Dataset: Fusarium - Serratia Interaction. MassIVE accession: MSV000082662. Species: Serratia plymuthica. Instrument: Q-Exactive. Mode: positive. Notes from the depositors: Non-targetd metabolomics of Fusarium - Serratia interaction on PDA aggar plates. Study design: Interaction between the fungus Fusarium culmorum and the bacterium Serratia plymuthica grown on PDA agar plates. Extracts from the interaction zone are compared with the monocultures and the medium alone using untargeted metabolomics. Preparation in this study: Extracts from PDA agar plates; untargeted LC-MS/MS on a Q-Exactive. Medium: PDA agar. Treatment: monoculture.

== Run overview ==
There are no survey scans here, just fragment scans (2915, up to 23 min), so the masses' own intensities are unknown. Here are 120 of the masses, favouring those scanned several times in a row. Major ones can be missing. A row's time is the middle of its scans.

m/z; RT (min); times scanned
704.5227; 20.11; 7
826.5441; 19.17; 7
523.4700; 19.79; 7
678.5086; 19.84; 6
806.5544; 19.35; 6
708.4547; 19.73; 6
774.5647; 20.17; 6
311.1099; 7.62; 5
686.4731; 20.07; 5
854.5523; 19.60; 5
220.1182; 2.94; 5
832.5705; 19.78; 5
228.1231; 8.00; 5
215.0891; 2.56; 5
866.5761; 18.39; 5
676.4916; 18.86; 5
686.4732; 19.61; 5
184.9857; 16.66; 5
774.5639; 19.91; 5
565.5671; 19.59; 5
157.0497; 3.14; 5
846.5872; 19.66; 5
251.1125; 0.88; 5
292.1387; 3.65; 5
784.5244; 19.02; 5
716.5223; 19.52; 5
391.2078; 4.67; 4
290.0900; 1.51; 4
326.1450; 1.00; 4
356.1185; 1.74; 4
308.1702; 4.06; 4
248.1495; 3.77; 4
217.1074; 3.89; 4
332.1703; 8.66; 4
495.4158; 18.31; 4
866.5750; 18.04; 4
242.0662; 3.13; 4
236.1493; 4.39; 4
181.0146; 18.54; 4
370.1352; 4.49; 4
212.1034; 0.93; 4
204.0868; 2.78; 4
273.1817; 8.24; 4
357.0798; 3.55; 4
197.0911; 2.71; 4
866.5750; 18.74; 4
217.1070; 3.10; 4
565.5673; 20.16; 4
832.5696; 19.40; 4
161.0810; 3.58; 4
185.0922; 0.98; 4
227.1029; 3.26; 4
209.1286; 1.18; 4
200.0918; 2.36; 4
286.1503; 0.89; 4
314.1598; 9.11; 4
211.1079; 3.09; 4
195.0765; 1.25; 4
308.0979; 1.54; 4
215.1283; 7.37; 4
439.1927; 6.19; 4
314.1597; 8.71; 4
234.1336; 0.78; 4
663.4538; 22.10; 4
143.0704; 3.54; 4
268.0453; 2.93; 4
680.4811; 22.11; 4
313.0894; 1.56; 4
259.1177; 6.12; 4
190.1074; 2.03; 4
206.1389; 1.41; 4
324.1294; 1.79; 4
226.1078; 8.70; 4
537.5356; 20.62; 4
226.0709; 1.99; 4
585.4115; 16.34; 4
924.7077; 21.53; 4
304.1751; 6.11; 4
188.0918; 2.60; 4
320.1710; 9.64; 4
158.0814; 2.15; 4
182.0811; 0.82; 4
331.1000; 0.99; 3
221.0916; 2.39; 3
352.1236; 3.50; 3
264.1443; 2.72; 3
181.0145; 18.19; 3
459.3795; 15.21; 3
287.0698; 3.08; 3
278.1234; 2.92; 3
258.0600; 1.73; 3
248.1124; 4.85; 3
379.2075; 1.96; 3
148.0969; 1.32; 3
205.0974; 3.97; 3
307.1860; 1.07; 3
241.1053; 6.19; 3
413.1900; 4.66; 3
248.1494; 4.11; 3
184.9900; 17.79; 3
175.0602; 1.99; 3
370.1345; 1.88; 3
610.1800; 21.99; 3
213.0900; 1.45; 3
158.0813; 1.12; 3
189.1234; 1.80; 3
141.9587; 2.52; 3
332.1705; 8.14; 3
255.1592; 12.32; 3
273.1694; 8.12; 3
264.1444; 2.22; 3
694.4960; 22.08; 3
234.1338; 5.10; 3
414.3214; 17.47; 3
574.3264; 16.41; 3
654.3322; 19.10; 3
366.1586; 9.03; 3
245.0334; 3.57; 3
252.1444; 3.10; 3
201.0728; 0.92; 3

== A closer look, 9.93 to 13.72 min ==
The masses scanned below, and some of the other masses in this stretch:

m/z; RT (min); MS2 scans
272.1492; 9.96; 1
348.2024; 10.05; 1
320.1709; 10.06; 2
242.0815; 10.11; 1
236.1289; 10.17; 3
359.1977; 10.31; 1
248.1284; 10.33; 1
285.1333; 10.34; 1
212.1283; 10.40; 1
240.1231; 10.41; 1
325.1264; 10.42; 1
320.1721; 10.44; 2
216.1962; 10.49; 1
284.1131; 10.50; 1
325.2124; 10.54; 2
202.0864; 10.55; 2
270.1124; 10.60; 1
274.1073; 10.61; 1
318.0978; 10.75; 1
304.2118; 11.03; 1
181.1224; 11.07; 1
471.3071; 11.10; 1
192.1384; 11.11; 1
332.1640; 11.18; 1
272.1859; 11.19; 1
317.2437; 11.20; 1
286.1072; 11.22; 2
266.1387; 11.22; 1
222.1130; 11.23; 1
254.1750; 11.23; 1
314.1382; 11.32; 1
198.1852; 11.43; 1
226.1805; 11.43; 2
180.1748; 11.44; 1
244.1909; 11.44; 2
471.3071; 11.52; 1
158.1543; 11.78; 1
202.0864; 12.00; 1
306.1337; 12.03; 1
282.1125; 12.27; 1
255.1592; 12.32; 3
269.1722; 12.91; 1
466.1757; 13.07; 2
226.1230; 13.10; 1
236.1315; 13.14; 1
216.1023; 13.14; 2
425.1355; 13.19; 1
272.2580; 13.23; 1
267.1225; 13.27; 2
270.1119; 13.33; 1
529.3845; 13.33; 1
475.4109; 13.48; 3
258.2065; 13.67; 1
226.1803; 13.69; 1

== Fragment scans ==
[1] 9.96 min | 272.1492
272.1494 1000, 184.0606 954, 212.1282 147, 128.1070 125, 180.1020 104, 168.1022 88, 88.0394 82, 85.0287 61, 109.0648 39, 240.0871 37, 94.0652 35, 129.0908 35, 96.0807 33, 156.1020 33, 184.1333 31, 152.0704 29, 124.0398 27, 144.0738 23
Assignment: Ion formula probably C13H22NO5+.

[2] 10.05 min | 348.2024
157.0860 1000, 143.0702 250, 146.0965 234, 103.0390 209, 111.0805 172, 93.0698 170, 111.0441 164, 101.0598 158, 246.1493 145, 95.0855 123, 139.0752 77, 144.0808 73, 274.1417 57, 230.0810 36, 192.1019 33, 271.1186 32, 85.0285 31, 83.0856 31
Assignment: The ion is C16H30NO7+.

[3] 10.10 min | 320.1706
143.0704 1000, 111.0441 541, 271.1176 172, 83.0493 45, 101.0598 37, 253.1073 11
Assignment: The ion is C14H26NO7+.

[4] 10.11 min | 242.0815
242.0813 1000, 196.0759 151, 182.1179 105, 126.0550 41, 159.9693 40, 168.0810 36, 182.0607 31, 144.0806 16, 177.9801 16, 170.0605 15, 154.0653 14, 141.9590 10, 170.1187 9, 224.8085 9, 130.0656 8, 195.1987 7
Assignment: The ion is C14H12NO3+.

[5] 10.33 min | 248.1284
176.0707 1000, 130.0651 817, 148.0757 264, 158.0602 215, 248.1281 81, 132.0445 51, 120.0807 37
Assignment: C14H18NO3+; most likely C14H17NO3 as [M+H]+. No structure assigned.

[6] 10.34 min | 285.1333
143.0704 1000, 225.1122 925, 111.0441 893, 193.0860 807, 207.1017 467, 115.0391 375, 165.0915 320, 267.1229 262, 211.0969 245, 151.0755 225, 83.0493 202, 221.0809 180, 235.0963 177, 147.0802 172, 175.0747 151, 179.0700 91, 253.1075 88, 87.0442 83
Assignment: Peaks explained: 225.1122 C12H17O4+, 143.0704 C7H11O3+. The ion is C14H21O6+.

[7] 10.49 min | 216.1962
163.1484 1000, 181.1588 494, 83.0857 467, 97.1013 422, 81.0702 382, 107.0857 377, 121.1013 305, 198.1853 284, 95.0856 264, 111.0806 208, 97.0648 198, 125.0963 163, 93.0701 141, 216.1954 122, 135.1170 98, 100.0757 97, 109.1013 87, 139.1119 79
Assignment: The ion is C12H26NO2+.

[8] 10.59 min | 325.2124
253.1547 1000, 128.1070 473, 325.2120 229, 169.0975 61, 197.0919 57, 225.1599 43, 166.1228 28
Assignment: C17H29N2O4+; most likely C17H28N2O4 as [M+H]+. No structure assigned.

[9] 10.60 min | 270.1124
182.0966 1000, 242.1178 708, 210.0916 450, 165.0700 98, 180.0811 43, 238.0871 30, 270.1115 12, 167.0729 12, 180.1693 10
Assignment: C16H16NO3+; most likely C16H15NO3 as [M+H]+. No structure assigned.

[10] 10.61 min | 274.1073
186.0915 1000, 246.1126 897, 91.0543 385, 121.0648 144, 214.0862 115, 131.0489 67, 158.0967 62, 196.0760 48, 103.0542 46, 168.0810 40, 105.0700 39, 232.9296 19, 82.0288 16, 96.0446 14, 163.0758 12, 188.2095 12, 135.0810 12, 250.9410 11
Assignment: The ion is C15H16NO4+.

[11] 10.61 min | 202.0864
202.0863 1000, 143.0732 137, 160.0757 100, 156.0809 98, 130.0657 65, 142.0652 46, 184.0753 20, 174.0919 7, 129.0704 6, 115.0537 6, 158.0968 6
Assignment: C12H12NO2+; most likely C12H11NO2 as [M+H]+. No structure assigned.

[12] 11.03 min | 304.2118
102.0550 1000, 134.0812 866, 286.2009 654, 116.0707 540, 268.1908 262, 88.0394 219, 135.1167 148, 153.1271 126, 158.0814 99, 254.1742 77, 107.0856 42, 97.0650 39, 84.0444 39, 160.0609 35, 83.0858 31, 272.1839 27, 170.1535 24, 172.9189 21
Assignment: Assigned product ions: 286.2009 C15H28NO4+, 268.1908 C15H26NO3+, 134.0812 C5H12NO3+, 116.0707 C5H10NO2+, 102.0550 C4H8NO2+, 88.0394 C3H6NO2+. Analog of 3-hydroxypentanoyl homoserine (CCC(O)CC(=O)NC(CCO)C(=O)O); mass difference +84.0939, +C6H12. Ion C15H30NO5+, neutral C15H29NO5. The scaffold is a hypothesis.

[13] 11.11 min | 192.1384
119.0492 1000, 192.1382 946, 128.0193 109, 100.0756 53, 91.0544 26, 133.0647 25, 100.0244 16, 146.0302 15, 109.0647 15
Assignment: The ion is C12H18NO+.

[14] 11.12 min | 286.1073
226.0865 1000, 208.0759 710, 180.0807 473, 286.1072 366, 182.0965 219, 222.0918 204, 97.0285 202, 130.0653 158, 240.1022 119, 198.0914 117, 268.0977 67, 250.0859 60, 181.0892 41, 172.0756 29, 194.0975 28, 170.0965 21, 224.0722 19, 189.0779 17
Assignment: Fragments: 226.0865 C14H12NO2+, 208.0759 C14H10NO+, 182.0965 C13H12N+, 180.0807 C13H10N+. C16H16NO4+; most likely C16H15NO4 as [M+H]+. No structure assigned.

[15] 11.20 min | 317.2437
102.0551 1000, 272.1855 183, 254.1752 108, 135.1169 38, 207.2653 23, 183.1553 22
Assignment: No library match. Formula candidates: C16H33N2O4+ 0.76. Top candidate: [M+H]+ of C16H32N2O4. If C16H33N2O4+: fragments: 272.1855 C14H26NO4+, 254.1752 C14H24NO3+, 102.0551 C4H8NO2+. Neutral losses: C2H7N to 272.1855.

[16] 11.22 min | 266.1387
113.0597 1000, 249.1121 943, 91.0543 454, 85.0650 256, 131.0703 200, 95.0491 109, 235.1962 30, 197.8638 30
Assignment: C14H20NO4+; most likely C14H16O4 as [M+NH4]+. No structure assigned.

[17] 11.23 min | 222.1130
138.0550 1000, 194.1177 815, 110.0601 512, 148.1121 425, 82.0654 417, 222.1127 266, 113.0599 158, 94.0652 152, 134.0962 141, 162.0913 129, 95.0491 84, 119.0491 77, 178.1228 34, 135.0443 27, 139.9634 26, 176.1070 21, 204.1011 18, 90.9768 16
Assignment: C12H16NO3+; most likely C12H15NO3 as [M+H]+. No structure assigned.
Possible structures for C12H15NO3 [M+H]+ (probability):
  CCC(C)C1C(=O)OCc2ccc(C=O)n21: 0.24
  Cc1ccc(C=O)n1C1C(=O)OC(C)C1C (in silico): 0.03
  not listed: 0.73

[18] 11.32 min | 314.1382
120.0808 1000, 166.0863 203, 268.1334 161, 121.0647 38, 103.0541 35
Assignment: C18H20NO4+; most likely C18H19NO4 as [M+H]+. No structure assigned.
Possible structures for C18H19NO4 [M+H]+ (probability):
  O=C(NC(Cc1ccccc1)C(=O)O)C(O)Cc1ccccc1 (in silico): 0.14
  O=C(O)C(Cc1ccccc1)NC1OC(=O)C2C3C=CC(C3)C12: 0.05
  not listed: 0.81

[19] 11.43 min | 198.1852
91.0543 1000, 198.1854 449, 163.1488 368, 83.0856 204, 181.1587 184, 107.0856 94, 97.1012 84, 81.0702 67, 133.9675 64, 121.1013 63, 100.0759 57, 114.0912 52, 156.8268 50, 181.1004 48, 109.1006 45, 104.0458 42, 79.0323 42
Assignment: Peaks explained: 181.1587 C12H21O+, 163.1488 C12H19+, 107.0856 C8H11+, 97.1012 C7H13+, 91.0543 C7H7+, 83.0856 C6H11+. The ion is C12H24NO+.

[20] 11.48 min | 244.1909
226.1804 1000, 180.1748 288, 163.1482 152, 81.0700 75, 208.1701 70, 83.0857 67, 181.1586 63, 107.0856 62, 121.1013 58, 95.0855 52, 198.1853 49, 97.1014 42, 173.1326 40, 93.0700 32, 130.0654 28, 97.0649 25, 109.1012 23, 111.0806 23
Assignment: Fragments: 226.1804 C13H24NO2+, 208.1701 C13H22NO+, 180.1748 C12H22N+, 163.1482 C12H19+, 83.0857 C6H11+, 81.0700 C6H9+. C13H26NO3+; most likely C13H25NO3 as [M+H]+. No structure assigned.
Possible structures for C13H25NO3 [M+H]+ (probability):
  13-amino-13-oxotridecanoic acid, NC(=O)CCCCCCCCCCCC(=O)O (in silico): 0.21
  not listed: 0.79

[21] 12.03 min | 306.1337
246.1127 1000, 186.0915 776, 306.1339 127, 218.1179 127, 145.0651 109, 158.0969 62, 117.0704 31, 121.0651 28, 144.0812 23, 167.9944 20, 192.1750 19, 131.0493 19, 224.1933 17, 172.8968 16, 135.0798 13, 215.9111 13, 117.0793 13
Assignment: Assigned ions: 246.1127 C14H16NO3+, 218.1179 C13H16NO2+, 186.0915 C12H12NO+. C16H20NO5+; most likely C16H19NO5 as [M+H]+. No structure assigned. Class: Carboxylic acids and derivatives.
Possible structures for C16H19NO5 [M+H]+ (probability):
  COC(=O)C1CCC(=O)N1C(Cc1ccccc1)C(=O)OC (in silico): 0.11
  not listed: 0.89

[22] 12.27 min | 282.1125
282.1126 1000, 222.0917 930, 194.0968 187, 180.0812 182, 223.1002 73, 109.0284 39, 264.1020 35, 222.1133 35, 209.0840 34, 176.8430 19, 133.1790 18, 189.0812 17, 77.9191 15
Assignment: Fragment formulas: 222.0917 C15H12NO+, 194.0968 C14H12N+. C17H16NO3+; most likely C17H15NO3 as [M+H]+. No structure assigned.

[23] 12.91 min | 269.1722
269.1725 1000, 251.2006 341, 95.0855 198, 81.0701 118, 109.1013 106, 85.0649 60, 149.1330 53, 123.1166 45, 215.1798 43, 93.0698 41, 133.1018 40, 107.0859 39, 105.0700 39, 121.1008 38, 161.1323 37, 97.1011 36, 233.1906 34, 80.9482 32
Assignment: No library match. No formula scored well. Fragments with one fitting formula: 97.1011 C7H13+, 85.0649 C5H9O+.

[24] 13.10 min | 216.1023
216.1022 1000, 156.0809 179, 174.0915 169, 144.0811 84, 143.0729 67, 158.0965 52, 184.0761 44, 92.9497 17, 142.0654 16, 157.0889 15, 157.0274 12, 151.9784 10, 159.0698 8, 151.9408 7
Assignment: Fragment formulas: 184.0761 C12H10NO+, 174.0915 C11H12NO+, 158.0965 C11H12N+, 156.0809 C11H10N+, 144.0811 C10H10N+, 142.0654 C10H8N+. C13H14NO2+; most likely C13H14NO2 as [M]+. No structure assigned.
Possible structures for C13H14NO2 [M]+ (probability):
  COC(=O)C[n+]1ccc(C)c2ccccc21 (in silico): 0.14
  COC(=O)C[n+]1c(C)ccc2ccccc21 (in silico): 0.05
  not listed: 0.81

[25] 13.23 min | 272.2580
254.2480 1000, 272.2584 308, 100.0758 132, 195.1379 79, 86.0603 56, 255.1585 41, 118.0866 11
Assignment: Fragments: 254.2480 C16H32NO+, 100.0758 C5H10NO+. C16H34NO2+; most likely C16H33NO2 as [M+H]+. No structure assigned.
Possible structures for C16H33NO2 [M+H]+ (probability):
  CCCCCCCCCCCCN1CCOC(O)C1 (in silico): 0.11
  not listed: 0.89

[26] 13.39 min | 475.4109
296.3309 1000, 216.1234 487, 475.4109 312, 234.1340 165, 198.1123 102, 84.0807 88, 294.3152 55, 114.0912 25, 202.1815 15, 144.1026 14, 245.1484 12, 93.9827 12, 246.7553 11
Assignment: Fragment formulas: 296.3309 C20H42N+, 294.3152 C20H40N+, 234.1340 C10H20NO5+, 216.1234 C10H18NO4+, 198.1123 C10H16NO3+, 84.0807 C5H10N+. C26H55N2O5+; most likely C26H54N2O5 as [M+H]+. No structure assigned.
Possible structures for C26H54N2O5 [M+H]+ (probability):
  CCCCCCCCCCCCCCCCNCCCCNCC(=O)C(O)C(O)C(O)CO (in silico): 0.18
  CCCCCCCCCCCCCCCCNCCCCNCC1(O)OCC(O)C(O)C1O (in silico): 0.04
  not listed: 0.78

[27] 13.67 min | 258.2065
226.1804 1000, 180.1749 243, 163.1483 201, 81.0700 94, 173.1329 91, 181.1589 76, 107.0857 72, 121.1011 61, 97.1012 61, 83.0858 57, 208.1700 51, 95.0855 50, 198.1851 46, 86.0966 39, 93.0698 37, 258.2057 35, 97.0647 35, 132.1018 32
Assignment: Assigned product ions: 226.1804 C13H24NO2+, 180.1749 C12H22N+, 163.1483 C12H19+. C14H28NO3+; most likely C14H27NO3 as [M+H]+. No structure assigned.
Possible structures for C14H27NO3 [M+H]+ (probability):
  COC(=O)CCCCCCCCCCCC(N)=O (in silico): 0.09
  14-amino-14-oxotetradecanoic acid, NC(=O)CCCCCCCCCCCCC(=O)O (in silico): 0.03
  not listed: 0.88

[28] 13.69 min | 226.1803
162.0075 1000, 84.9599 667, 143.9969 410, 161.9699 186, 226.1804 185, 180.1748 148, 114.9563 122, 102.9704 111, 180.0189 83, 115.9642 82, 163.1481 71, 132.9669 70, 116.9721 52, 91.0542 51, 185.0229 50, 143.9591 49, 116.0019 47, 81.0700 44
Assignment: Ion formula probably C13H24NO2+. The call may need more than this one scan. Some main peaks are unassigned, so the spectrum may be mixed.

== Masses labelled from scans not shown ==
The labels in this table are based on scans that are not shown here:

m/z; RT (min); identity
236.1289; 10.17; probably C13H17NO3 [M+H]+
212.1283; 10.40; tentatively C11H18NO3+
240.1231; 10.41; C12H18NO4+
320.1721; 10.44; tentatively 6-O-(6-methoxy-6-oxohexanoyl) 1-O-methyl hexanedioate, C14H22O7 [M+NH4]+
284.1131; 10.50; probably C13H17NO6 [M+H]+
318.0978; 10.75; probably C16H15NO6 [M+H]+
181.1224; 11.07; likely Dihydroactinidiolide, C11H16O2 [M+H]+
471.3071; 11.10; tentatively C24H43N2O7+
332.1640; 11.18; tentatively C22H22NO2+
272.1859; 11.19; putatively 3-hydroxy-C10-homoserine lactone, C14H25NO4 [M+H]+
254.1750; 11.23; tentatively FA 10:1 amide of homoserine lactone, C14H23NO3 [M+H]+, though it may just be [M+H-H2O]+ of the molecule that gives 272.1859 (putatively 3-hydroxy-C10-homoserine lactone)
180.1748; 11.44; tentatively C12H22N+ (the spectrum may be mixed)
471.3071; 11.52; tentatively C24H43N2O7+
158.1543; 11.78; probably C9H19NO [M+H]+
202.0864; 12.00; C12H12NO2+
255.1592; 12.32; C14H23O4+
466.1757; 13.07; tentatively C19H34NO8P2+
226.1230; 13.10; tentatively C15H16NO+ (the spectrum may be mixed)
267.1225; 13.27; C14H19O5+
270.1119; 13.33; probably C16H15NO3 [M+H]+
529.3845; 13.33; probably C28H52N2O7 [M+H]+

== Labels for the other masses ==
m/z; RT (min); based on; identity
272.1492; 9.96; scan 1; tentatively C13H22NO5+
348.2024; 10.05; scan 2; C16H30NO7+
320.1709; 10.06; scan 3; C14H26NO7+
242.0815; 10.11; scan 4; C14H12NO3+
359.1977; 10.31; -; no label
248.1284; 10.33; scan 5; probably C14H17NO3 [M+H]+
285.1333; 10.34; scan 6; C14H21O6+
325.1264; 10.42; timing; probably [M+Na]+ of the molecule that gives 320.1721 (C14H22O7)
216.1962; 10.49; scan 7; C12H26NO2+
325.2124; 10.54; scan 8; probably C17H28N2O4 [M+H]+
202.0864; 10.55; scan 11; probably C12H11NO2 [M+H]+
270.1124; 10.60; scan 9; probably C16H15NO3 [M+H]+
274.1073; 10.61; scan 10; C15H16NO4+
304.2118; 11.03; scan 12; C15H30NO5+
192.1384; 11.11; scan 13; C12H18NO+
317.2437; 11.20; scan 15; no label
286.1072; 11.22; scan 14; probably C16H15NO4 [M+H]+
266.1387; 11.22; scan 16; probably C14H16O4 [M+NH4]+
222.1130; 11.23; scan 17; probably C12H15NO3 [M+H]+
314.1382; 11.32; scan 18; probably C18H19NO4 [M+H]+
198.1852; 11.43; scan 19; C12H24NO+
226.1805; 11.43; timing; probably [M+H-H2O]+ of the molecule that gives 244.1909 (C13H25NO3)
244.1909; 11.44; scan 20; probably C13H25NO3 [M+H]+
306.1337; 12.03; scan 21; probably C16H19NO5 [M+H]+
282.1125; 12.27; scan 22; probably C17H15NO3 [M+H]+
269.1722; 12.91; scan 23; no label
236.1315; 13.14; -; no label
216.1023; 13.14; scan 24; probably C13H14NO2 [M]+
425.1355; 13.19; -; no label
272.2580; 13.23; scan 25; probably C16H33NO2 [M+H]+
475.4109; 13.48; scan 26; probably C26H54N2O5 [M+H]+
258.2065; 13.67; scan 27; probably C14H27NO3 [M+H]+
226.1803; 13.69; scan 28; tentatively C13H24NO2+ (the spectrum may be mixed)

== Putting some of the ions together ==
- At 10.44 min, 2 masses probably come from one molecule, tentatively 6-O-(6-methoxy-6-oxohexanoyl) 1-O-methyl hexanedioate (C14H22O7): 320.1721 [M+NH4]+ and 325.1264 [M+Na]+.
- At 11.44 min, 2 masses probably come from one molecule, C13H25NO3: 244.1909 [M+H]+ and 226.1805 [M+H-H2O]+.